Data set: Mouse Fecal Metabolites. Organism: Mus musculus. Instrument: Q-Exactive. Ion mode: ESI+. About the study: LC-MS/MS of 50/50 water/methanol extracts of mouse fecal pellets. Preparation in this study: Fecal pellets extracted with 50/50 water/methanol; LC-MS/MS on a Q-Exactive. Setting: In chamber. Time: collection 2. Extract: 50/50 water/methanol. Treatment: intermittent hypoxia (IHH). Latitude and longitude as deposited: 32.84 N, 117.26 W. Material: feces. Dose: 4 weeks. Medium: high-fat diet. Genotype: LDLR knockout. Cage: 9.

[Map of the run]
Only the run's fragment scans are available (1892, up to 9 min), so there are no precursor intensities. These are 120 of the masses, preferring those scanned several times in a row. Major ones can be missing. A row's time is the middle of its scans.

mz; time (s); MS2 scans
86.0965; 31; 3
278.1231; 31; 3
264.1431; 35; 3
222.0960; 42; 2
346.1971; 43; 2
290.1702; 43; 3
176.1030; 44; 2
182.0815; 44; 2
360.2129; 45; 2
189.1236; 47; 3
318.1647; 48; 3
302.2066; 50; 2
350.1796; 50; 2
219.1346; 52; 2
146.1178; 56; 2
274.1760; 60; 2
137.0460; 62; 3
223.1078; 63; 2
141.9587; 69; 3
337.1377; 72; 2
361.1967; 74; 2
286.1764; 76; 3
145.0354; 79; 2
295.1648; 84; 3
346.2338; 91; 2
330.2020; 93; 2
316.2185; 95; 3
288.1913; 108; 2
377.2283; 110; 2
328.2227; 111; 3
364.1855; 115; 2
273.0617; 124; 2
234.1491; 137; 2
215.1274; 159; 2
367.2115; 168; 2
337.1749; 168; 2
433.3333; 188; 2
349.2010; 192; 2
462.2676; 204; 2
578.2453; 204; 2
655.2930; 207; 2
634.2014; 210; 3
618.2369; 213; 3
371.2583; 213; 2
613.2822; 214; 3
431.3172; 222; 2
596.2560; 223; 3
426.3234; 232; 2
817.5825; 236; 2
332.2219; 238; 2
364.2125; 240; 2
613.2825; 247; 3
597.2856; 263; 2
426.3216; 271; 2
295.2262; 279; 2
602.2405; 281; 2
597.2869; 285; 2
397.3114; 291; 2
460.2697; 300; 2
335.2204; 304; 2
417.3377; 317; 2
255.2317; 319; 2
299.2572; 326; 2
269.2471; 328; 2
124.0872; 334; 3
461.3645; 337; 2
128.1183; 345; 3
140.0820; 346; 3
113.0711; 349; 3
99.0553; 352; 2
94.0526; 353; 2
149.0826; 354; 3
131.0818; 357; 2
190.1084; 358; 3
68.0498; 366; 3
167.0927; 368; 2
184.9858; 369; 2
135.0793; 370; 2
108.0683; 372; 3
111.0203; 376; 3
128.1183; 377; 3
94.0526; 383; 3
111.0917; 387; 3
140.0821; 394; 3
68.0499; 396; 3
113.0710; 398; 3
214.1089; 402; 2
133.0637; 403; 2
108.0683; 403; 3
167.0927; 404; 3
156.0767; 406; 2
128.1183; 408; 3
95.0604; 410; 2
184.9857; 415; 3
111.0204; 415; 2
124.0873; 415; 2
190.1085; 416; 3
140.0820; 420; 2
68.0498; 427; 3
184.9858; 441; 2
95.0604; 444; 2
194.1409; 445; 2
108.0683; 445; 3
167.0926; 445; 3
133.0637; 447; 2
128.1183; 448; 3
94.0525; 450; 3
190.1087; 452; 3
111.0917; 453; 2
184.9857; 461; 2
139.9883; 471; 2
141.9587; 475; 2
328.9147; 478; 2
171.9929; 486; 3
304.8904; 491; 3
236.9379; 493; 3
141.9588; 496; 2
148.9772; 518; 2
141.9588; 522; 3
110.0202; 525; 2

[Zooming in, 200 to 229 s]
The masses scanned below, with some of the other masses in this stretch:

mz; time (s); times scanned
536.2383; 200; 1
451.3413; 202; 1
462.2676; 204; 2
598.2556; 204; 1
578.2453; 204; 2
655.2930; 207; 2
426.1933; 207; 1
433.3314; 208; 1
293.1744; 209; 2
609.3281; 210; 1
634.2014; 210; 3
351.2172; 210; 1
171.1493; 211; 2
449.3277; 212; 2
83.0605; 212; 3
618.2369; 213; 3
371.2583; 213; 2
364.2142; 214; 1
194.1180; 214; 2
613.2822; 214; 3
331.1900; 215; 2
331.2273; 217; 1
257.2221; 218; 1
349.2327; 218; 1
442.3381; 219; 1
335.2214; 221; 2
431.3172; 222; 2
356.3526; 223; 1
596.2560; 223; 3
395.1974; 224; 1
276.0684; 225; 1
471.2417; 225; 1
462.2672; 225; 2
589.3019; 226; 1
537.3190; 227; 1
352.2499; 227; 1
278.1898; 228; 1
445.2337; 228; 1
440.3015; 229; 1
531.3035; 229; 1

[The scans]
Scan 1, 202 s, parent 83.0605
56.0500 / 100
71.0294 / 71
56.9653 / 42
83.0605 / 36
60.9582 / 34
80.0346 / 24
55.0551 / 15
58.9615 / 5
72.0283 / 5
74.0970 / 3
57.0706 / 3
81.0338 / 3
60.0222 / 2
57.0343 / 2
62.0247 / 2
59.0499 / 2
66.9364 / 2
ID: Composition C4H7N2+; not identified further. This scan alone may not settle the call. Some main peaks are unassigned, so the spectrum may be mixed.

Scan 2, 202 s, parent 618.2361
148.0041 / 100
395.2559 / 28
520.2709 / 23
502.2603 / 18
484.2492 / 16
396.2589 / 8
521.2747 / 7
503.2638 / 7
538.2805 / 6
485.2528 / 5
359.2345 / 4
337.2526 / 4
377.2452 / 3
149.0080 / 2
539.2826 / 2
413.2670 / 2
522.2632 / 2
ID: [M+Na]+ of C26H45NO10S2; a weak lead is 3-Sulfocholyltaurine, CC(CCC(=O)NCCS(=O)(=O)O)C1CCC2C3C(O)CC4CC(OS(=O)(=O)O)CCC4(C)C3CC(O)C12C or something close to it. Likely class: Steroids and steroid derivatives.
Annotated peaks:
  520.2709 C26H43NNaO6S+ loss of H2O4S
  538.2805 C26H45NNaO7S+ loss of SO3
Possible structures for C26H45NO10S2 [M+Na]+ (probability):
  3-Sulfocholyltaurine, CC(CCC(=O)NCCS(=O)(=O)O)C1CCC2C3C(O)CC4CC(OS(=O)(=O)O)CCC4(C)C3CC(O)C12C (14%)
  CC(CCC(=O)NCCS(=O)(=O)O)C1CCC2C3C(OS(=O)(=O)O)CC4CC(O)CCC4(C)C3CC(O)C12C (9%)
  CC(CCC(=O)NCCS(=O)(=O)O)C1CCC2C3C(OS(=O)(=O)O)C(O)C4CC(O)CCC4(C)C3CCC12C (7%)
  other (70%)

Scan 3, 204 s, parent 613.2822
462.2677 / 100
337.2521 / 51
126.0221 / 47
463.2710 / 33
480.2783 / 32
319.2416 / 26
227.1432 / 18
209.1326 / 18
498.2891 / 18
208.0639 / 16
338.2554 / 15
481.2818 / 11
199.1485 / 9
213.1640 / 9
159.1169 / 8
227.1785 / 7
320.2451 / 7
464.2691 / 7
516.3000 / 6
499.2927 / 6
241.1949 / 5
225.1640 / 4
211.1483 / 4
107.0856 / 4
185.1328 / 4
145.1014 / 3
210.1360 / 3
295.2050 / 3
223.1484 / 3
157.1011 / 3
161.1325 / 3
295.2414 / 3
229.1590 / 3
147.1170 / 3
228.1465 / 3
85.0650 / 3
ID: Comes out with scan 2, and the two masses fit one molecule, C26H45NO10S2, as [M+Na]+ there and [M+NH4]+ here. [M+NH4]+ of C26H45NO10S2; a weak lead is 3-Sulfocholyltaurine, CC(CCC(=O)NCCS(=O)(=O)O)C1CCC2C3C(O)CC4CC(OS(=O)(=O)O)CCC4(C)C3CC(O)C12C or something close to it. Likely class: Steroids and steroid derivatives.
Annotated peaks:
  126.0221 C2H8NO3S+
  159.1169 C12H15+
  199.1485 C15H19+
  208.0639 C7H14NO4S+
  211.1483 C16H19+
  213.1640 C16H21+
  225.1640 C17H21+
  227.1432 C16H19O+
  227.1785 C17H23+
  241.1949 C18H25+
  462.2677 C22H40NO9+
  464.2691 C22H42NO7S+
  480.2783 C22H42NO10+
  516.3000 C26H46NO7S+ loss of H3NO3S
Possible structures for C26H45NO10S2 [M+NH4]+ (probability):
  3-Sulfocholyltaurine, CC(CCC(=O)NCCS(=O)(=O)O)C1CCC2C3C(O)CC4CC(OS(=O)(=O)O)CCC4(C)C3CC(O)C12C (28%)
  CC(CCC(=O)NCCS(=O)(=O)O)C1CCC2C3C(OS(=O)(=O)O)CC4CC(O)CCC4(C)C3CC(O)C12C (14%)
  CC(CCC(=O)NCCS(=O)(=O)O)C1CCC2C3C(O)CC4CC(O)CCC4(C)C3CC(OS(=O)(=O)O)C12C (in silico) (3%)
  other (55%)

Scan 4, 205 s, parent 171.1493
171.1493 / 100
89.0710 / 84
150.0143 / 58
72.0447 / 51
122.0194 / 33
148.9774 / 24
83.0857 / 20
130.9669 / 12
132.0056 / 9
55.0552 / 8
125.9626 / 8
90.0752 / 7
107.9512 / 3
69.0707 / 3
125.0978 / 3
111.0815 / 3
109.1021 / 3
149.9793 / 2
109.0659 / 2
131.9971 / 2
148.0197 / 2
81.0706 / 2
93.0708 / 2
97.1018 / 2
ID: Tentatively 3-Cyclohexyl-1,1-dimethylurea, CN(C)C(=O)NC1CCCCC1 (C9H18N2O, [M+H]+).
Annotated peaks:
  55.0552 C4H7+
  72.0447 C3H6NO+ loss of C6H13N
  83.0857 C6H11+ loss of C3H8N2O
  89.0710 C3H9N2O+ loss of C6H10
  171.1493 precursor
Possible structures for C9H18N2O [M+H]+ (probability):
  3-Cyclohexyl-1,1-dimethylurea, CN(C)C(=O)NC1CCCCC1 (62%)
  other (38%)

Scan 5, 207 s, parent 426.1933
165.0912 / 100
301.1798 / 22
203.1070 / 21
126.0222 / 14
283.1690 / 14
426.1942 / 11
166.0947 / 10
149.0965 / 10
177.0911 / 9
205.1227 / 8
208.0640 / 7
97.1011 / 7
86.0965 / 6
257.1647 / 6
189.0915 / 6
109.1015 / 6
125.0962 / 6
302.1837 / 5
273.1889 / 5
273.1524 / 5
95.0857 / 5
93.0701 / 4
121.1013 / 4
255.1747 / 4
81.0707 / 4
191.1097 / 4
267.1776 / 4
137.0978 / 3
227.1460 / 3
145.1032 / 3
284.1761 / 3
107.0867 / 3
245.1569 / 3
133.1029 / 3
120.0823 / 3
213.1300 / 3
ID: Likely formula C21H31NO6S ([M+H]+, ion C21H32NO6S+).
Annotated peaks:
  86.0965 C5H12N+
  93.0701 C7H9+
  95.0857 C7H11+
  97.1011 C7H13+
  109.1015 C8H13+
  121.1013 C9H13+
  125.0962 C8H13O+
  126.0222 C2H8NO3S+
  149.0965 C10H13O+
  165.0912 C10H13O2+
  177.0911 C11H13O2+
  189.0915 C12H13O2+
  203.1070 C13H15O2+
  205.1227 C13H17O2+
  208.0640 C7H14NO4S+
  255.1747 C18H23O+
  273.1524 C14H25O3S+
  273.1889 C15H29O2S+
  283.1690 C19H23O2+
  301.1798 C19H25O3+
  426.1942 precursor

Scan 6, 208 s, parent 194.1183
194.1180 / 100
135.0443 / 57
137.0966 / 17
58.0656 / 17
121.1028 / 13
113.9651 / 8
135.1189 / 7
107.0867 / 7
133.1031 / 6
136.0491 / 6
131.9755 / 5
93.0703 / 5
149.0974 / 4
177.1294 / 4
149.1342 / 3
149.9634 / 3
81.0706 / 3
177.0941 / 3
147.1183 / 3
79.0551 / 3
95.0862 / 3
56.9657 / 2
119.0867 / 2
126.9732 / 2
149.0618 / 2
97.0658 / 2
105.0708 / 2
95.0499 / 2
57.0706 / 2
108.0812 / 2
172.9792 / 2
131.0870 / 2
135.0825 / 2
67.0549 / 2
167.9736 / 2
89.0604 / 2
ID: Likely formula C11H15NO2 ([M+H]+, ion C11H16NO2+).
Annotated peaks:
  58.0656 C3H8N+
  79.0551 C6H7+
  81.0706 C6H9+
  93.0703 C7H9+
  95.0862 C7H11+ loss of C4H5NO2
  135.0443 C8H7O2+ loss of C3H9N
  137.0966 C9H13O+ loss of C2H3NO
  194.1180 precursor

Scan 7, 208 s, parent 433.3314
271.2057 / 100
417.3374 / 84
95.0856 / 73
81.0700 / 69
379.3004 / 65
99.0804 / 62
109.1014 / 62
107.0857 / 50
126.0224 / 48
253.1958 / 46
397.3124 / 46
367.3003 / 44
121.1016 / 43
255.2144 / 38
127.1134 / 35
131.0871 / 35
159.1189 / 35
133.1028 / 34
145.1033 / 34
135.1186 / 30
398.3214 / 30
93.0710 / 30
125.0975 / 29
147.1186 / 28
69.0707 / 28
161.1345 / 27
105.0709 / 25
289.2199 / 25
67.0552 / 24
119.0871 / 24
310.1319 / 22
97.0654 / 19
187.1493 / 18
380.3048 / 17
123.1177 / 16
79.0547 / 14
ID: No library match. Formula: undetermined. Mass differences fit 3 H2O to 379.3004. By mass alone: 123.1177 C9H15+, 121.1016 C9H13+, 109.1014 C8H13+, 107.0857 C8H11+, 105.0709 C8H9+, 97.0654 C6H9O+, 95.0856 C7H11+, 93.0710 C7H9+, 81.0700 C6H9+, 79.0547 C6H7+, 69.0707 C5H9+, 67.0552 C5H7+.

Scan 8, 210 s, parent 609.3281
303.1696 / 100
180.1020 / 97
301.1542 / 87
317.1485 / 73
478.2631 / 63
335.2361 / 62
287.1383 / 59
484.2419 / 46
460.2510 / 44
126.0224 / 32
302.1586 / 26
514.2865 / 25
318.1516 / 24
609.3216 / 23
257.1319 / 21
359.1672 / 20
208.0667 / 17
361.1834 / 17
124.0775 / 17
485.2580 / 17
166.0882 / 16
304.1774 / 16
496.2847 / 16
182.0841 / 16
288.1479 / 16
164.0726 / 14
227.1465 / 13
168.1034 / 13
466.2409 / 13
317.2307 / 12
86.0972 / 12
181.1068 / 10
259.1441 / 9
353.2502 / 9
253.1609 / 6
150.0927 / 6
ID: Likely formula C33H44N4O7 ([M+H]+, ion C33H45N4O7+).
Annotated peaks:
  86.0972 C5H12N+
  180.1020 C10H14NO2+
  182.0841 C12H10N2+•
  257.1319 C20H17+
  259.1441 C15H19N2O2+
  287.1383 C16H19N2O3+
  288.1479 C16H20N2O3+•
  301.1542 C17H21N2O3+
  303.1696 C17H23N2O3+
  304.1774 C14H26NO6+
  317.1485 C17H21N2O4+
  335.2361 C24H31O+
  359.1672 C15H25N3O7+•
  361.1834 C15H27N3O7+•
  466.2409 C31H32NO3+
  478.2631 C32H34N2O2+•
  484.2419 C26H34N3O6+
  485.2580 C31H35NO4+•
  609.3216 precursor
Possible structures for C33H44N4O7 [M+H]+ (probability):
  CCC1=C(C)C(Cc2[nH]c(Cc3[nH]c(CC4NC(=O)C(C)=C4CCO)c(C)c3CCC(=O)O)c(CCC(=O)O)c2C)NC1=O (10%)
  other (90%)

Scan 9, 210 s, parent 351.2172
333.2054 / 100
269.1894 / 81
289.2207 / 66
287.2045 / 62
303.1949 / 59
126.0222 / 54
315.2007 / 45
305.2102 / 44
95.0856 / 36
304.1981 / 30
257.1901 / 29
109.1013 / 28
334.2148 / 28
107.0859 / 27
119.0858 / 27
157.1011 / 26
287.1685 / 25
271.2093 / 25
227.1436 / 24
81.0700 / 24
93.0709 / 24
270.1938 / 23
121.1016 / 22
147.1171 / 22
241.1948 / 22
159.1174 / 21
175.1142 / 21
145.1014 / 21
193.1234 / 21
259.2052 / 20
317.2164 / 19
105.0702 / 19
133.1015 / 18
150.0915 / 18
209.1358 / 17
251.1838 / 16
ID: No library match. Formula: undetermined. Mass differences fit H2O to 333.2054. By mass alone: 159.1174 C12H15+, 157.1011 C12H13+, 147.1171 C11H15+, 145.1014 C11H13+, 133.1015 C10H13+, 121.1016 C9H13+, 119.0858 C9H11+, 109.1013 C8H13+, 107.0859 C8H11+, 105.0702 C8H9+, 95.0856 C7H11+, 93.0709 C7H9+, 81.0700 C6H9+.

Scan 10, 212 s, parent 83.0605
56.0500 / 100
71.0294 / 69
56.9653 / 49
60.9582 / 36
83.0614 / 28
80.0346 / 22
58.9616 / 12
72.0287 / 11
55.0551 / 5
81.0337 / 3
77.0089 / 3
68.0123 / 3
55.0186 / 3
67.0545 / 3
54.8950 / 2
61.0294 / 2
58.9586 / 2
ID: Composition C4H7N2+; not identified further. This scan alone may not settle the call. Some main peaks are unassigned, so the spectrum may be mixed.

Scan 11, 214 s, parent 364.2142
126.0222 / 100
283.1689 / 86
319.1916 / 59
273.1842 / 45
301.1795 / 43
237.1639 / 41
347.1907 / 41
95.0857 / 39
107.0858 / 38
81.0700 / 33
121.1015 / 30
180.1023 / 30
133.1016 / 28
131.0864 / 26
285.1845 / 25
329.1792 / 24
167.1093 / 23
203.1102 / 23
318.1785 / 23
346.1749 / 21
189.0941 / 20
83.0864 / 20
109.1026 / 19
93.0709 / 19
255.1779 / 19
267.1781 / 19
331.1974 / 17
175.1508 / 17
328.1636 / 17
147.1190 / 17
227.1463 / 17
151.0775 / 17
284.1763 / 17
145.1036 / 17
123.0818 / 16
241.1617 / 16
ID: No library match. Formula: undetermined. Mass differences fit CH3NO to 319.1916. By mass alone: 133.1016 C10H13+, 131.0864 C10H11+, 121.1015 C9H13+, 107.0858 C8H11+, 95.0857 C7H11+, 93.0709 C7H9+, 83.0864 C6H11+, 81.0700 C6H9+.

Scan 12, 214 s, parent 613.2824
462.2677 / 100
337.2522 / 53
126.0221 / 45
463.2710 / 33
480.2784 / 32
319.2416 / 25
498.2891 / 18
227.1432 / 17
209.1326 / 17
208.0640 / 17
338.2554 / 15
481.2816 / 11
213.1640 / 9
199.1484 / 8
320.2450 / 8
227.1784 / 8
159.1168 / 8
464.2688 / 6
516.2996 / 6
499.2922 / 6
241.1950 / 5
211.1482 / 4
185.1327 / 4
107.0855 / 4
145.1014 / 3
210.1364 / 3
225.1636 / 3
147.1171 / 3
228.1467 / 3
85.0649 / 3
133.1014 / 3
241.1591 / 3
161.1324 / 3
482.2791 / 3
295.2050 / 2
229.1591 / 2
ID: This mass peaks at the same time as that of scan 2, and the two masses fit one molecule, C26H45NO10S2, as [M+Na]+ there and [M+NH4]+ here. [M+NH4]+ of C26H45NO10S2; a weak lead is 3-Sulfocholyltaurine, CC(CCC(=O)NCCS(=O)(=O)O)C1CCC2C3C(O)CC4CC(OS(=O)(=O)O)CCC4(C)C3CC(O)C12C or something close to it. Likely class: Steroids and steroid derivatives.
Annotated peaks:
  126.0221 C2H8NO3S+
  159.1168 C12H15+
  199.1484 C15H19+
  208.0640 C7H14NO4S+
  211.1482 C16H19+
  213.1640 C16H21+
  227.1432 C16H19O+
  227.1784 C17H23+
  241.1950 C18H25+
  462.2677 C22H40NO9+
  464.2688 C22H42NO7S+
  480.2784 C22H42NO10+
  516.2996 C26H46NO7S+ loss of H3NO3S
Possible structures for C26H45NO10S2 [M+NH4]+ (probability):
  3-Sulfocholyltaurine, CC(CCC(=O)NCCS(=O)(=O)O)C1CCC2C3C(O)CC4CC(OS(=O)(=O)O)CCC4(C)C3CC(O)C12C (28%)
  CC(CCC(=O)NCCS(=O)(=O)O)C1CCC2C3C(OS(=O)(=O)O)CC4CC(O)CCC4(C)C3CC(O)C12C (14%)
  CC(CCC(=O)NCCS(=O)(=O)O)C1CCC2C3C(O)CC4CC(O)CCC4(C)C3CC(OS(=O)(=O)O)C12C (in silico) (3%)
  other (55%)

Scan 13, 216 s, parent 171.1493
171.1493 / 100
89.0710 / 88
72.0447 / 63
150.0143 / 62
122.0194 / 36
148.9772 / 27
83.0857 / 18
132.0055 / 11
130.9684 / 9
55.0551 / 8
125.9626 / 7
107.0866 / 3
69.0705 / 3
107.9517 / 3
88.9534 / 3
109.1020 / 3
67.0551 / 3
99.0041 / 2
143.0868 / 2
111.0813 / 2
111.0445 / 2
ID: Tentatively 3-Cyclohexyl-1,1-dimethylurea, CN(C)C(=O)NC1CCCCC1 (C9H18N2O, [M+H]+).
Annotated peaks:
  55.0551 C4H7+
  72.0447 C3H6NO+ loss of C6H13N
  83.0857 C6H11+ loss of C3H8N2O
  89.0710 C3H9N2O+ loss of C6H10
  171.1493 precursor
Possible structures for C9H18N2O [M+H]+ (probability):
  3-Cyclohexyl-1,1-dimethylurea, CN(C)C(=O)NC1CCCCC1 (62%)
  other (38%)

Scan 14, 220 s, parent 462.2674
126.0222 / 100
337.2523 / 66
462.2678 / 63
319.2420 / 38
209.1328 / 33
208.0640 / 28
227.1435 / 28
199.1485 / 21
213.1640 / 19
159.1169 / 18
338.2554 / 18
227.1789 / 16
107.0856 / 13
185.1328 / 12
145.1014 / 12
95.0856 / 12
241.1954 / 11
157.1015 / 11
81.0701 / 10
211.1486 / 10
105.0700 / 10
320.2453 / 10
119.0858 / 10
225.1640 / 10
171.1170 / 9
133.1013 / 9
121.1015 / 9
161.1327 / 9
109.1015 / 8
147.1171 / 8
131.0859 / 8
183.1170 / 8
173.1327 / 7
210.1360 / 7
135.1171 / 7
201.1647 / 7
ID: Tentative composition C26H40NO4S+.
Annotated peaks:
  81.0701 C6H9+
  95.0856 C7H11+
  105.0700 C8H9+
  107.0856 C8H11+
  109.1015 C8H13+
  119.0858 C9H11+
  121.1015 C9H13+
  126.0222 C2H8NO3S+
  131.0859 C10H11+
  133.1013 C10H13+
  135.1171 C10H15+
  145.1014 C11H13+
  147.1171 C11H15+
  157.1015 C12H13+
  159.1169 C12H15+
  161.1327 C12H17+
  171.1170 C13H15+
  173.1327 C13H17+
  183.1170 C14H15+
  185.1328 C14H17+
  199.1485 C15H19+
  201.1647 C15H21+
  208.0640 C7H14NO4S+
  209.1328 C16H17+
  211.1486 C16H19+
  213.1640 C16H21+
  225.1640 C17H21+
  227.1435 C16H19O+
  227.1789 C17H23+
  241.1954 C18H25+
  319.2420 C24H31+
  337.2523 C24H33O+
  462.2678 precursor

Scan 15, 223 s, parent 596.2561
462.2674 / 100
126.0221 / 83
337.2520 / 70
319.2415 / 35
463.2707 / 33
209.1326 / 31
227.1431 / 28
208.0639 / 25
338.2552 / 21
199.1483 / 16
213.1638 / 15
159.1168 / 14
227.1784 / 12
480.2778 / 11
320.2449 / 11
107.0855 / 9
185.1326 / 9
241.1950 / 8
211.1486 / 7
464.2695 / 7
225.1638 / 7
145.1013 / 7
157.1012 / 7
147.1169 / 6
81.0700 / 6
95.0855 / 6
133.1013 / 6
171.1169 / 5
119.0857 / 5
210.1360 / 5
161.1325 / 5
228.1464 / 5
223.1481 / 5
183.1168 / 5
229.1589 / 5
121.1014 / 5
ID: [M+H]+ of C26H45NO10S2; a weak lead is 3-Sulfocholyltaurine, CC(CCC(=O)NCCS(=O)(=O)O)C1CCC2C3C(O)CC4CC(OS(=O)(=O)O)CCC4(C)C3CC(O)C12C or something close to it. Likely class: Steroids and steroid derivatives.
Annotated peaks:
  81.0700 C6H9+
  95.0855 C7H11+
  107.0855 C8H11+
  119.0857 C9H11+
  121.1014 C9H13+
  126.0221 C2H8NO3S+
  133.1013 C10H13+
  145.1013 C11H13+
  147.1169 C11H15+
  157.1012 C12H13+
  159.1168 C12H15+
  161.1325 C12H17+
  171.1169 C13H15+
  183.1168 C14H15+
  185.1326 C14H17+
  199.1483 C15H19+
  208.0639 C7H14NO4S+
  209.1326 C16H17+
  211.1486 C16H19+
  213.1638 C16H21+
  223.1481 C17H19+
  225.1638 C17H21+
  227.1431 C16H19O+
  227.1784 C17H23+
  229.1589 C16H21O+
  241.1950 C18H25+
  319.2415 C24H31+
  337.2520 C24H33O+
  462.2674 C22H40NO9+
Possible structures for C26H45NO10S2 [M+H]+ (probability):
  3-Sulfocholyltaurine, CC(CCC(=O)NCCS(=O)(=O)O)C1CCC2C3C(O)CC4CC(OS(=O)(=O)O)CCC4(C)C3CC(O)C12C (40%)
  CC(CCC(=O)NCCS(=O)(=O)O)C1CCC2C3C(OS(=O)(=O)O)CC4CC(O)CCC4(C)C3CC(O)C12C (13%)
  CC(CCC(=O)NCCS(=O)(=O)O)C1CCC2C3C(OS(=O)(=O)O)C(O)C4CC(O)CCC4(C)C3CCC12C (6%)
  other (41%)

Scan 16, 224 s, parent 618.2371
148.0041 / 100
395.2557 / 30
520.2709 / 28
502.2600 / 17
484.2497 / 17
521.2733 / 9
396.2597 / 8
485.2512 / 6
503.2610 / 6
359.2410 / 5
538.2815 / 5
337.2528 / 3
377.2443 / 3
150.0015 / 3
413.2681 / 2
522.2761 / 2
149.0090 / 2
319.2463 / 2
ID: [M+Na]+ of C26H45NO10S2; a weak lead is 3-Sulfocholyltaurine, CC(CCC(=O)NCCS(=O)(=O)O)C1CCC2C3C(O)CC4CC(OS(=O)(=O)O)CCC4(C)C3CC(O)C12C or something close to it. Likely class: Steroids and steroid derivatives.
Annotated peaks:
  148.0041 C2H7NNaO3S+
  520.2709 C26H43NNaO6S+ loss of H2O4S
  538.2815 C26H45NNaO7S+ loss of SO3
Possible structures for C26H45NO10S2 [M+Na]+ (probability):
  3-Sulfocholyltaurine, CC(CCC(=O)NCCS(=O)(=O)O)C1CCC2C3C(O)CC4CC(OS(=O)(=O)O)CCC4(C)C3CC(O)C12C (14%)
  CC(CCC(=O)NCCS(=O)(=O)O)C1CCC2C3C(OS(=O)(=O)O)CC4CC(O)CCC4(C)C3CC(O)C12C (9%)
  CC(CCC(=O)NCCS(=O)(=O)O)C1CCC2C3C(OS(=O)(=O)O)C(O)C4CC(O)CCC4(C)C3CCC12C (7%)
  other (70%)

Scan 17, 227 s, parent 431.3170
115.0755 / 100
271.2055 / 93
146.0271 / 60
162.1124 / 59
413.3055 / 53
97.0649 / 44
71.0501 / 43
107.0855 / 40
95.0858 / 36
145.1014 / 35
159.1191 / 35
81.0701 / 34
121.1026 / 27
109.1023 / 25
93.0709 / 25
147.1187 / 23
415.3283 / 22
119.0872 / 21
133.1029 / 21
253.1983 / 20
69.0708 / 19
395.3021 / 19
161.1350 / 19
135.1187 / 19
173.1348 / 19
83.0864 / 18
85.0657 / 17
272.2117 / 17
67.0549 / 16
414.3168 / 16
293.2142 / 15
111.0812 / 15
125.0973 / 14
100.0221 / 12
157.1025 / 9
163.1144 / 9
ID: Composition C27H43O4+; not identified further. This scan alone may not settle the call.
Annotated peaks:
  67.0549 C5H7+
  69.0708 C5H9+
  71.0501 C4H7O+
  81.0701 C6H9+
  83.0864 C6H11+
  85.0657 C5H9O+
  93.0709 C7H9+
  95.0858 C7H11+
  97.0649 C6H9O+
  107.0855 C8H11+
  111.0812 C7H11O+
  115.0755 C6H11O2+
  145.1014 C11H13+
  271.2055 C19H27O+
  413.3055 C27H41O3+ loss of H2O

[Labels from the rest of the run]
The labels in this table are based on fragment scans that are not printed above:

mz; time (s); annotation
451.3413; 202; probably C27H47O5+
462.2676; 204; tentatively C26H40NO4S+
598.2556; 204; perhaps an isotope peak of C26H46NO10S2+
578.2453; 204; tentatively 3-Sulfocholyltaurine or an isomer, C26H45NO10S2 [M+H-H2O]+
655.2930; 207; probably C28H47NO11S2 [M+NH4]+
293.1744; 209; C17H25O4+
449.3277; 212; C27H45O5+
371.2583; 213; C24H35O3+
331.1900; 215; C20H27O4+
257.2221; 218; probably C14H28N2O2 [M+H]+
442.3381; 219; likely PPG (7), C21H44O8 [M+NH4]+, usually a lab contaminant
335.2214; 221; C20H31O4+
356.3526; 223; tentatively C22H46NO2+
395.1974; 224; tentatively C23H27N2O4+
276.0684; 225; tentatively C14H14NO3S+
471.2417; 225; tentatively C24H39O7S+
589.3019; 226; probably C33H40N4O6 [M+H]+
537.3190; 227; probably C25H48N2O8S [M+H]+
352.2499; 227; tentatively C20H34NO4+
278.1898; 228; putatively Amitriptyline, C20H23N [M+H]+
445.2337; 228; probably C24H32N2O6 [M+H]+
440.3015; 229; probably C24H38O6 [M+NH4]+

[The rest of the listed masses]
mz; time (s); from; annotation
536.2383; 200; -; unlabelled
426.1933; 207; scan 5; probably C21H31NO6S [M+H]+
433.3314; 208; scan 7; unlabelled
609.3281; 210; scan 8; probably C33H44N4O7 [M+H]+
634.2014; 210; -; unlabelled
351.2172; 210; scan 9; unlabelled
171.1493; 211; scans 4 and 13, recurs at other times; tentatively 3-Cyclohexyl-1,1-dimethylurea, C9H18N2O [M+H]+ (perhaps background, or a peak's tail)
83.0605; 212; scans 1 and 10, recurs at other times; probably C4H7N2+ (the spectrum may be mixed) (perhaps background, or a peak's tail)
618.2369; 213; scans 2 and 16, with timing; probably [M+Na]+ of the molecule that gives 613.2822 (tentatively 3-Sulfocholyltaurine or an isomer)
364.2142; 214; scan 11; unlabelled
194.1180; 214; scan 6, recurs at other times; probably C11H15NO2 [M+H]+ (perhaps background, or a peak's tail)
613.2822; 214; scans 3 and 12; tentatively 3-Sulfocholyltaurine or an isomer, C26H45NO10S2 [M+NH4]+
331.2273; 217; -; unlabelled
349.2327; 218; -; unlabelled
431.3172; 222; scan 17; probably C27H43O4+
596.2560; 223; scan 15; tentatively 3-Sulfocholyltaurine or an isomer, C26H45NO10S2 [M+H]+
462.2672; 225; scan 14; tentatively C26H40NO4S+
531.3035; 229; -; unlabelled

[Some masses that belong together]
- At 214 s, 2 masses probably come from one molecule, tentatively 3-Sulfocholyltaurine or an isomer (C26H45NO10S2): 613.2822 [M+NH4]+ and 618.2369 [M+Na]+.